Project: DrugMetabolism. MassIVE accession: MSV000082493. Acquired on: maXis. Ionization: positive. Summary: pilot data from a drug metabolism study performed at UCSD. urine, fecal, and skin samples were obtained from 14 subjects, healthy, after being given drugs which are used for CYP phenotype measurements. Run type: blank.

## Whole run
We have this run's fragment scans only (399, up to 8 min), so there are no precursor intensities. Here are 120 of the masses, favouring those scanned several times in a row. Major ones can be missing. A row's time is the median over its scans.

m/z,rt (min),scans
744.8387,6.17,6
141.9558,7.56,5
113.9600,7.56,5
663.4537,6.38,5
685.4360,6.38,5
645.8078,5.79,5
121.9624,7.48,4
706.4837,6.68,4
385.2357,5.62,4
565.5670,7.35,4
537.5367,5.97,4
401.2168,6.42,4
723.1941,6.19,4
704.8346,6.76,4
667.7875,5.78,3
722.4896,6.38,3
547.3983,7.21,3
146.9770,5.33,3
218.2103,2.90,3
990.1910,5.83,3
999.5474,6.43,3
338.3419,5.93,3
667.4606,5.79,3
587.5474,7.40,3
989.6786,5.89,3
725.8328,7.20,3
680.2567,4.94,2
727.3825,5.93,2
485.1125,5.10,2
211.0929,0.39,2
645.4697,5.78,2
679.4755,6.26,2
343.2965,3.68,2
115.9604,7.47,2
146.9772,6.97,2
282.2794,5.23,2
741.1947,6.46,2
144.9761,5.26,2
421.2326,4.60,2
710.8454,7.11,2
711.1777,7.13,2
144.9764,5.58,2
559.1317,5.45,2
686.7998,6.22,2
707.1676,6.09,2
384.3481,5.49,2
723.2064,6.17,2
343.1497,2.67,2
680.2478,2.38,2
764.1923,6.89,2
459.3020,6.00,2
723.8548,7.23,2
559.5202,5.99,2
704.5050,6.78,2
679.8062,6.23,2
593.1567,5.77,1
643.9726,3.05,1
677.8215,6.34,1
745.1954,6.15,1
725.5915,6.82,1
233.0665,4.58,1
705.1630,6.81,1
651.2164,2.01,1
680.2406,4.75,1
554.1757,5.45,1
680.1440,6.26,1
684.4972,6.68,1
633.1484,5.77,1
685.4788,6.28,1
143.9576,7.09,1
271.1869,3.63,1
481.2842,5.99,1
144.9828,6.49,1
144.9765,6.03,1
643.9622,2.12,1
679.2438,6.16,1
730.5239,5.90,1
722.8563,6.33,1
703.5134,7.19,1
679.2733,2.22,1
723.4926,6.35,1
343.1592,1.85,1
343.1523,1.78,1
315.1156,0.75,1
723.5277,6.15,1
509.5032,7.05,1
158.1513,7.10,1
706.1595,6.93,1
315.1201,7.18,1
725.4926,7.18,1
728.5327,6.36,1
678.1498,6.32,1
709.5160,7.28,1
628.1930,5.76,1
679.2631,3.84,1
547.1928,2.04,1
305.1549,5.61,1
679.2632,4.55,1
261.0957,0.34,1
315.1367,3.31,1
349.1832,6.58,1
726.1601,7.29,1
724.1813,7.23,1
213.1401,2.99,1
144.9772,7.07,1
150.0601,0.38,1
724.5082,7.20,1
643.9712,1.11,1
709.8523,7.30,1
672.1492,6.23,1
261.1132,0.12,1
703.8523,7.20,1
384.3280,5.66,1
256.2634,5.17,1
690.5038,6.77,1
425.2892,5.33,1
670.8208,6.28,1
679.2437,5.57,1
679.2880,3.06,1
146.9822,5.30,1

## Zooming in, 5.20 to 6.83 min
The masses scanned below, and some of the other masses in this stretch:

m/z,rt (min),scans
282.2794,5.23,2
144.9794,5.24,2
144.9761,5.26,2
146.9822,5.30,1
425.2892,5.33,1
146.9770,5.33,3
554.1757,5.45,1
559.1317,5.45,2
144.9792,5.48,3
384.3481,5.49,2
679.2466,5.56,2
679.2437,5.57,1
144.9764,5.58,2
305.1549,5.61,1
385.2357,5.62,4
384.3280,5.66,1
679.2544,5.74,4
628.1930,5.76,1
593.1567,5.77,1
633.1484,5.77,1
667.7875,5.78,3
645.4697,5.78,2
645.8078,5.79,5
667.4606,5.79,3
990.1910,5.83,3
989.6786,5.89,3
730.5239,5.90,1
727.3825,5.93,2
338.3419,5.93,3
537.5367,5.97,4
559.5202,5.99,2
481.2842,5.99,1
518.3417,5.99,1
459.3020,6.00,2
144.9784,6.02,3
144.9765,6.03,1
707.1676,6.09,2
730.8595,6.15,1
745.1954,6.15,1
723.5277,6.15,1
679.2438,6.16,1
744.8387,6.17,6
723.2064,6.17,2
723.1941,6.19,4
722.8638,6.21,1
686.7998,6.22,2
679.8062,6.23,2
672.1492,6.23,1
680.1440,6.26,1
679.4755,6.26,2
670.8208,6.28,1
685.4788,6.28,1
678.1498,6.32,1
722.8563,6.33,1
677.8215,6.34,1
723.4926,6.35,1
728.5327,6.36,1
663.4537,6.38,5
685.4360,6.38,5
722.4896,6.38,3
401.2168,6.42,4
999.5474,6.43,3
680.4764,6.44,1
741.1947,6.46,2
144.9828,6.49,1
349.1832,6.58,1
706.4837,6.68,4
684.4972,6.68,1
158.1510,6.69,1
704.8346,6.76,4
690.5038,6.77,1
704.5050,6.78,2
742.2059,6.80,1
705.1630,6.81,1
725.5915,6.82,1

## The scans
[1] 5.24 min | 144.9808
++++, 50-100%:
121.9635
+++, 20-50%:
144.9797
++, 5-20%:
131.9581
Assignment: Likely inorganic or metal-containing ion. This scan alone may not settle the call.

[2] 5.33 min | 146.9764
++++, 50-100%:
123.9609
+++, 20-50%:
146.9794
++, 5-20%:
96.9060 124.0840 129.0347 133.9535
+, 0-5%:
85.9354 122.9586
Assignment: Likely inorganic or metal-containing ion.

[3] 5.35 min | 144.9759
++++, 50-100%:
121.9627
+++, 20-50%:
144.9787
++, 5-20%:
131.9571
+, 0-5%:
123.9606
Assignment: Likely inorganic or metal-containing ion.

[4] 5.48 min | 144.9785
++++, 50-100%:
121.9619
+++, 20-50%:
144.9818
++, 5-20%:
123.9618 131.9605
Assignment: Likely inorganic or metal-containing ion.

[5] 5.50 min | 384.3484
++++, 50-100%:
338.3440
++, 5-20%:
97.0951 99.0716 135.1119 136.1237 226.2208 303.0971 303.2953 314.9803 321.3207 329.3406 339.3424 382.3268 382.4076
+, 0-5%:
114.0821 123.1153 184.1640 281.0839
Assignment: Ion formula C23H46NO3+; adduct and structure open. This scan alone may not settle the call.

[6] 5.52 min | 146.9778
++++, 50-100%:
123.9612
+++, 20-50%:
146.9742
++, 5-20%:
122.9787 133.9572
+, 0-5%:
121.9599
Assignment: Likely inorganic or metal-containing ion. This scan alone may not settle the call.

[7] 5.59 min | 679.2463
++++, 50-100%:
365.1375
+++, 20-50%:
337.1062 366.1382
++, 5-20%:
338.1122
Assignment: Not annotated.

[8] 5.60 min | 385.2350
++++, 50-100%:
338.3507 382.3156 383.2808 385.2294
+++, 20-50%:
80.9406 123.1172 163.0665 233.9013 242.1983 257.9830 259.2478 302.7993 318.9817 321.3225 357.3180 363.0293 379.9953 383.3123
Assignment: Ion formula C22H34NaO4+; adduct and structure open. Another ion of the same compound would help confirm this.

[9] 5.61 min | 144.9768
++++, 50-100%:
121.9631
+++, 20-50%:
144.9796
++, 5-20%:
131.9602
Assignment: Likely inorganic or metal-containing ion.

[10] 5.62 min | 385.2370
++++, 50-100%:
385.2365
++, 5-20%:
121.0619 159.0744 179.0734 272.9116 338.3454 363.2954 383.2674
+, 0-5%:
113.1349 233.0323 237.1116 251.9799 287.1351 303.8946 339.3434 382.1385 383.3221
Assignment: Ion formula C22H34NaO4+; adduct and structure open. Another ion of the same compound would help confirm this.

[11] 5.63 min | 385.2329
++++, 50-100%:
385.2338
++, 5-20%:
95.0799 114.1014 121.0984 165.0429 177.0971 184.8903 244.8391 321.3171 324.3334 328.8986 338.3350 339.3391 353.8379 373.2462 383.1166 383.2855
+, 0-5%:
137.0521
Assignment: Ion formula probably C22H34NaO4+. Another ion of the same compound would help confirm this.

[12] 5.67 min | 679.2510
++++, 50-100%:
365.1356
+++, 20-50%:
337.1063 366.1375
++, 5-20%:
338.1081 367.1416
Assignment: Candidate ion formulas, none certain: C38H40NaO10+ 0.08.

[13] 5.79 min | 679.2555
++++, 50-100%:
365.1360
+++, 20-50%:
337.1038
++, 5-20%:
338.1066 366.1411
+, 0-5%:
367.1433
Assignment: No confident match or formula.

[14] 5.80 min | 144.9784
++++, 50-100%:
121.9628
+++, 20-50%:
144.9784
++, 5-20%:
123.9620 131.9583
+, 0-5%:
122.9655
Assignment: Likely inorganic or metal-containing ion. This scan alone may not settle the call.

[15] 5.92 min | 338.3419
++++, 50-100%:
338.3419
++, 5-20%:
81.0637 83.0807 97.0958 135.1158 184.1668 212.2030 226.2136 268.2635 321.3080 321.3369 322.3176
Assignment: Ion formula probably C22H44NO+.

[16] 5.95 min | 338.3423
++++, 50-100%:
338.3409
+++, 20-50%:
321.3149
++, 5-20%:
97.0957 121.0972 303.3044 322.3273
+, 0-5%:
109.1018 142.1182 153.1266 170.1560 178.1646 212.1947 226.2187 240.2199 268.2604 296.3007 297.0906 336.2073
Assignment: A weak lead: FA 22:1 amide, C22H43NO, [M+H]+.

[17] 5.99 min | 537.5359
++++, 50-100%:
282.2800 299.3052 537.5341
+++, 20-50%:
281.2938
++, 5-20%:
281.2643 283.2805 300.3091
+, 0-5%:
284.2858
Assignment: [M+H]+ of C34H68N2O2; a weak lead is N-[2-(hexadecanoylamino)ethyl]hexadecanamide, CCCCCCCCCCCCCCCC(=O)NCCNC(=O)CCCCCCCCCCCCCCC or something close to it. Likely class: Fatty Acyls. This scan alone may not settle the call.
Peaks:
- m/z 537.5341 C34H69N2O2+ precursor
- m/z 299.3052 C18H39N2O+
- m/z 282.2800 C18H36NO+
- m/z 281.2938 C18H37N2+

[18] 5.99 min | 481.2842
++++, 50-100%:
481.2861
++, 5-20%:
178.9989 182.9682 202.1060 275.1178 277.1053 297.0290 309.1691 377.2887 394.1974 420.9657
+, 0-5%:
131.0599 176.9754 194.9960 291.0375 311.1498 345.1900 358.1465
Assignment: Ion formula C28H43NaO3P+; adduct and structure open. Another ion of the same compound would help confirm this.

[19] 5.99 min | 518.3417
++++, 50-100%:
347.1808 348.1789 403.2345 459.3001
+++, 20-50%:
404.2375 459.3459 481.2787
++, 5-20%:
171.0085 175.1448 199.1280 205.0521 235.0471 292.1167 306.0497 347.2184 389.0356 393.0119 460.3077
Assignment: Ion formula probably C30H49NO4P+. This scan alone may not settle the call.

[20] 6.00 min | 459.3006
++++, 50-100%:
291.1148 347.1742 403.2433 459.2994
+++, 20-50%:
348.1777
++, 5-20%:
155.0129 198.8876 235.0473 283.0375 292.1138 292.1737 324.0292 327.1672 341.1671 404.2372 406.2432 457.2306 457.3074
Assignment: Ion formula C28H44O3P+; adduct and structure open. This scan alone may not settle the call.

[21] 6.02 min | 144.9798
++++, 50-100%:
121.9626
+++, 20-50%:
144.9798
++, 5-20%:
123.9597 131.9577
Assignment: Likely inorganic or metal-containing ion. This scan alone may not settle the call.

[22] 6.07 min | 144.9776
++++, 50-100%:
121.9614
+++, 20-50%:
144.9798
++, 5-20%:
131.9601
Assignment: Likely inorganic or metal-containing ion.

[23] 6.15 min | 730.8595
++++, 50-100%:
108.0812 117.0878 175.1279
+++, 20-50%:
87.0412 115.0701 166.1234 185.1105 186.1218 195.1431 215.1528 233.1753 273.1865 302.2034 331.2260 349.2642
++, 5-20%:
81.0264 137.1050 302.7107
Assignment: No annotation.

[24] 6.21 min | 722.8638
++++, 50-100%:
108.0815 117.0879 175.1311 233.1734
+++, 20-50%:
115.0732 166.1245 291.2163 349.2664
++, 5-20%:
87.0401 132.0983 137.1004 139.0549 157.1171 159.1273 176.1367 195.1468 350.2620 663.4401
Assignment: Not annotated.

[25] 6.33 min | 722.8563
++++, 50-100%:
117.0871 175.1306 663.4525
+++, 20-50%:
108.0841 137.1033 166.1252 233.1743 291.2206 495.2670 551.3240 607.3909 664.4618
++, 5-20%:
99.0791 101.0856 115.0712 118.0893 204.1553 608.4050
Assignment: Not annotated.

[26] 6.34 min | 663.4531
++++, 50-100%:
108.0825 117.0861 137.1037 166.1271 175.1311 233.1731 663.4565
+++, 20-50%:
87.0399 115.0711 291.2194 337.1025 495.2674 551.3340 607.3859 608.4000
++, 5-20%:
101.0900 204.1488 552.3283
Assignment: Ion formula C42H64O4P+; adduct and structure open. This scan alone may not settle the call. Much of the strong signal is not assigned to this ion.

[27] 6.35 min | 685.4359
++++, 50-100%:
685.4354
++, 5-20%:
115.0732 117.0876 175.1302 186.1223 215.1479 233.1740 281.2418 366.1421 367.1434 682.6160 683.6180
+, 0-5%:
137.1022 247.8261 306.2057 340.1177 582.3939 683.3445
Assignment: Ion formula C42H63NaO4P+; adduct and structure open. Another ion of the same compound would help confirm this.

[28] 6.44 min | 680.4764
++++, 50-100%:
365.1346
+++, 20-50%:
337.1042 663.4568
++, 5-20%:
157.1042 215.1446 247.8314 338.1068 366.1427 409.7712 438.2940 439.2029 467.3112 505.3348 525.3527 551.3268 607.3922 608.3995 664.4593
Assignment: Ion formula probably C42H67NO4P+. This scan alone may not settle the call.

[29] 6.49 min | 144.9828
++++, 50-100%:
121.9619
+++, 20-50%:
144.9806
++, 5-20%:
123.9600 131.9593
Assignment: Likely inorganic or metal-containing ion. This scan alone may not settle the call.

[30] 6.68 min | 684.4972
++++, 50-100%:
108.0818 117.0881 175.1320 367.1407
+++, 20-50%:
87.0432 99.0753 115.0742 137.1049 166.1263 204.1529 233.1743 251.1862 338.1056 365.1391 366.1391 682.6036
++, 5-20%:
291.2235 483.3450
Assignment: Unassigned.

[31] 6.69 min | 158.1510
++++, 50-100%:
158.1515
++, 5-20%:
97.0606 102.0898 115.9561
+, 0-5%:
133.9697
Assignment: Likely inorganic or metal-containing ion. This scan alone may not settle the call.

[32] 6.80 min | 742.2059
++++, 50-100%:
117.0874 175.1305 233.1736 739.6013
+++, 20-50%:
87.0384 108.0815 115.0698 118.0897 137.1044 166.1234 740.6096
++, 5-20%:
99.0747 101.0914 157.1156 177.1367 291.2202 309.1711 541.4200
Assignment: Unknown.

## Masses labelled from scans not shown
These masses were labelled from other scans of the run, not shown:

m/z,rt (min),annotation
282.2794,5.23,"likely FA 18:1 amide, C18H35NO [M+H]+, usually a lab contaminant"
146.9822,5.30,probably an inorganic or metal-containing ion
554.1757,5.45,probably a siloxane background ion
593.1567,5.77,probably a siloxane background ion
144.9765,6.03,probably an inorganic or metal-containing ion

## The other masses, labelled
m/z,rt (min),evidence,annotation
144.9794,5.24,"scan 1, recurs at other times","probably an inorganic or metal-containing ion (perhaps background, or a peak's tail)"
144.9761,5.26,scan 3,probably an inorganic or metal-containing ion
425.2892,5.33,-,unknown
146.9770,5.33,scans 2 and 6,probably an inorganic or metal-containing ion
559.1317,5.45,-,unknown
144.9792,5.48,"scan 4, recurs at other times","probably an inorganic or metal-containing ion (perhaps background, or a peak's tail)"
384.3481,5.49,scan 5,probably C23H46NO3+
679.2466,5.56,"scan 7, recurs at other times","unknown (perhaps background, or a peak's tail)"
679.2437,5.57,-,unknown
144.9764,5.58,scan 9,probably an inorganic or metal-containing ion
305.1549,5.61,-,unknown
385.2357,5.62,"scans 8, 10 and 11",probably C22H34NaO4+
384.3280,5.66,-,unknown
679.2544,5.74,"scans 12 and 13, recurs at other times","unknown (perhaps background, or a peak's tail)"
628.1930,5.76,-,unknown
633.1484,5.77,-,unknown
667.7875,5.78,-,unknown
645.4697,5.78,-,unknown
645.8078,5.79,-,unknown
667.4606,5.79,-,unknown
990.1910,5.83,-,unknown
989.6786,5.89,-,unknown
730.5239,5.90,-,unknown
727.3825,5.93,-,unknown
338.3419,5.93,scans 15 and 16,"tentatively FA 22:1 amide, C22H43NO [M+H]+, usually a lab contaminant"
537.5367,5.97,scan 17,"tentatively N-[2-(hexadecanoylamino)ethyl]hexadecanamide or an isomer, C34H68N2O2 [M+H]+, usually a lab contaminant"
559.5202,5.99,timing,"probably [M+Na]+ of the molecule that gives 537.5367 (tentatively N-[2-(hexadecanoylamino)ethyl]hexadecanamide or an isomer), usually a lab contaminant"
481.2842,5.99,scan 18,probably C28H43NaO3P+
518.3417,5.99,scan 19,tentatively C30H49NO4P+
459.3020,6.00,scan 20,probably C28H44O3P+
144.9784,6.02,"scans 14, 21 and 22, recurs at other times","probably an inorganic or metal-containing ion (perhaps background, or a peak's tail)"
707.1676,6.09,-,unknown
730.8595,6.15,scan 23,unknown
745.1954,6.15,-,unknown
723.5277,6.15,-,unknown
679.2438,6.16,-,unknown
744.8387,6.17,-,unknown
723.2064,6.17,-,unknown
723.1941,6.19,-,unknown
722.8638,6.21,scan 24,unknown
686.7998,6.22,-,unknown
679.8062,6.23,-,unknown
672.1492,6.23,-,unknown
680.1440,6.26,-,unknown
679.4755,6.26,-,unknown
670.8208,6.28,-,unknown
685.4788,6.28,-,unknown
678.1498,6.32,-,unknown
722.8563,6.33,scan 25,unknown
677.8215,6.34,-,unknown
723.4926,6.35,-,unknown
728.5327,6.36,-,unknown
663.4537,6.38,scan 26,probably C42H64O4P+ (the spectrum may be mixed)
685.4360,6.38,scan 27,probably C42H63NaO4P+
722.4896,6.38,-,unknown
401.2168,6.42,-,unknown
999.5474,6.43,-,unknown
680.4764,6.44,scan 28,tentatively C42H67NO4P+
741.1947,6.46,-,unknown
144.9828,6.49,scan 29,probably an inorganic or metal-containing ion
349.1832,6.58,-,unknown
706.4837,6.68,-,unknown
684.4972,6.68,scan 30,unknown
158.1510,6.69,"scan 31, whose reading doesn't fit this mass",unknown
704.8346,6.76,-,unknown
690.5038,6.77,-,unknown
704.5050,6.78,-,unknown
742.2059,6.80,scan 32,unknown
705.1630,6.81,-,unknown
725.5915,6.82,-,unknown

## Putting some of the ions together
- At 5.97 min, 2 masses probably come from one molecule, tentatively N-[2-(hexadecanoylamino)ethyl]hexadecanamide or an isomer (C34H68N2O2), usually a lab contaminant: 537.5367 [M+H]+ and 559.5202 [M+Na]+.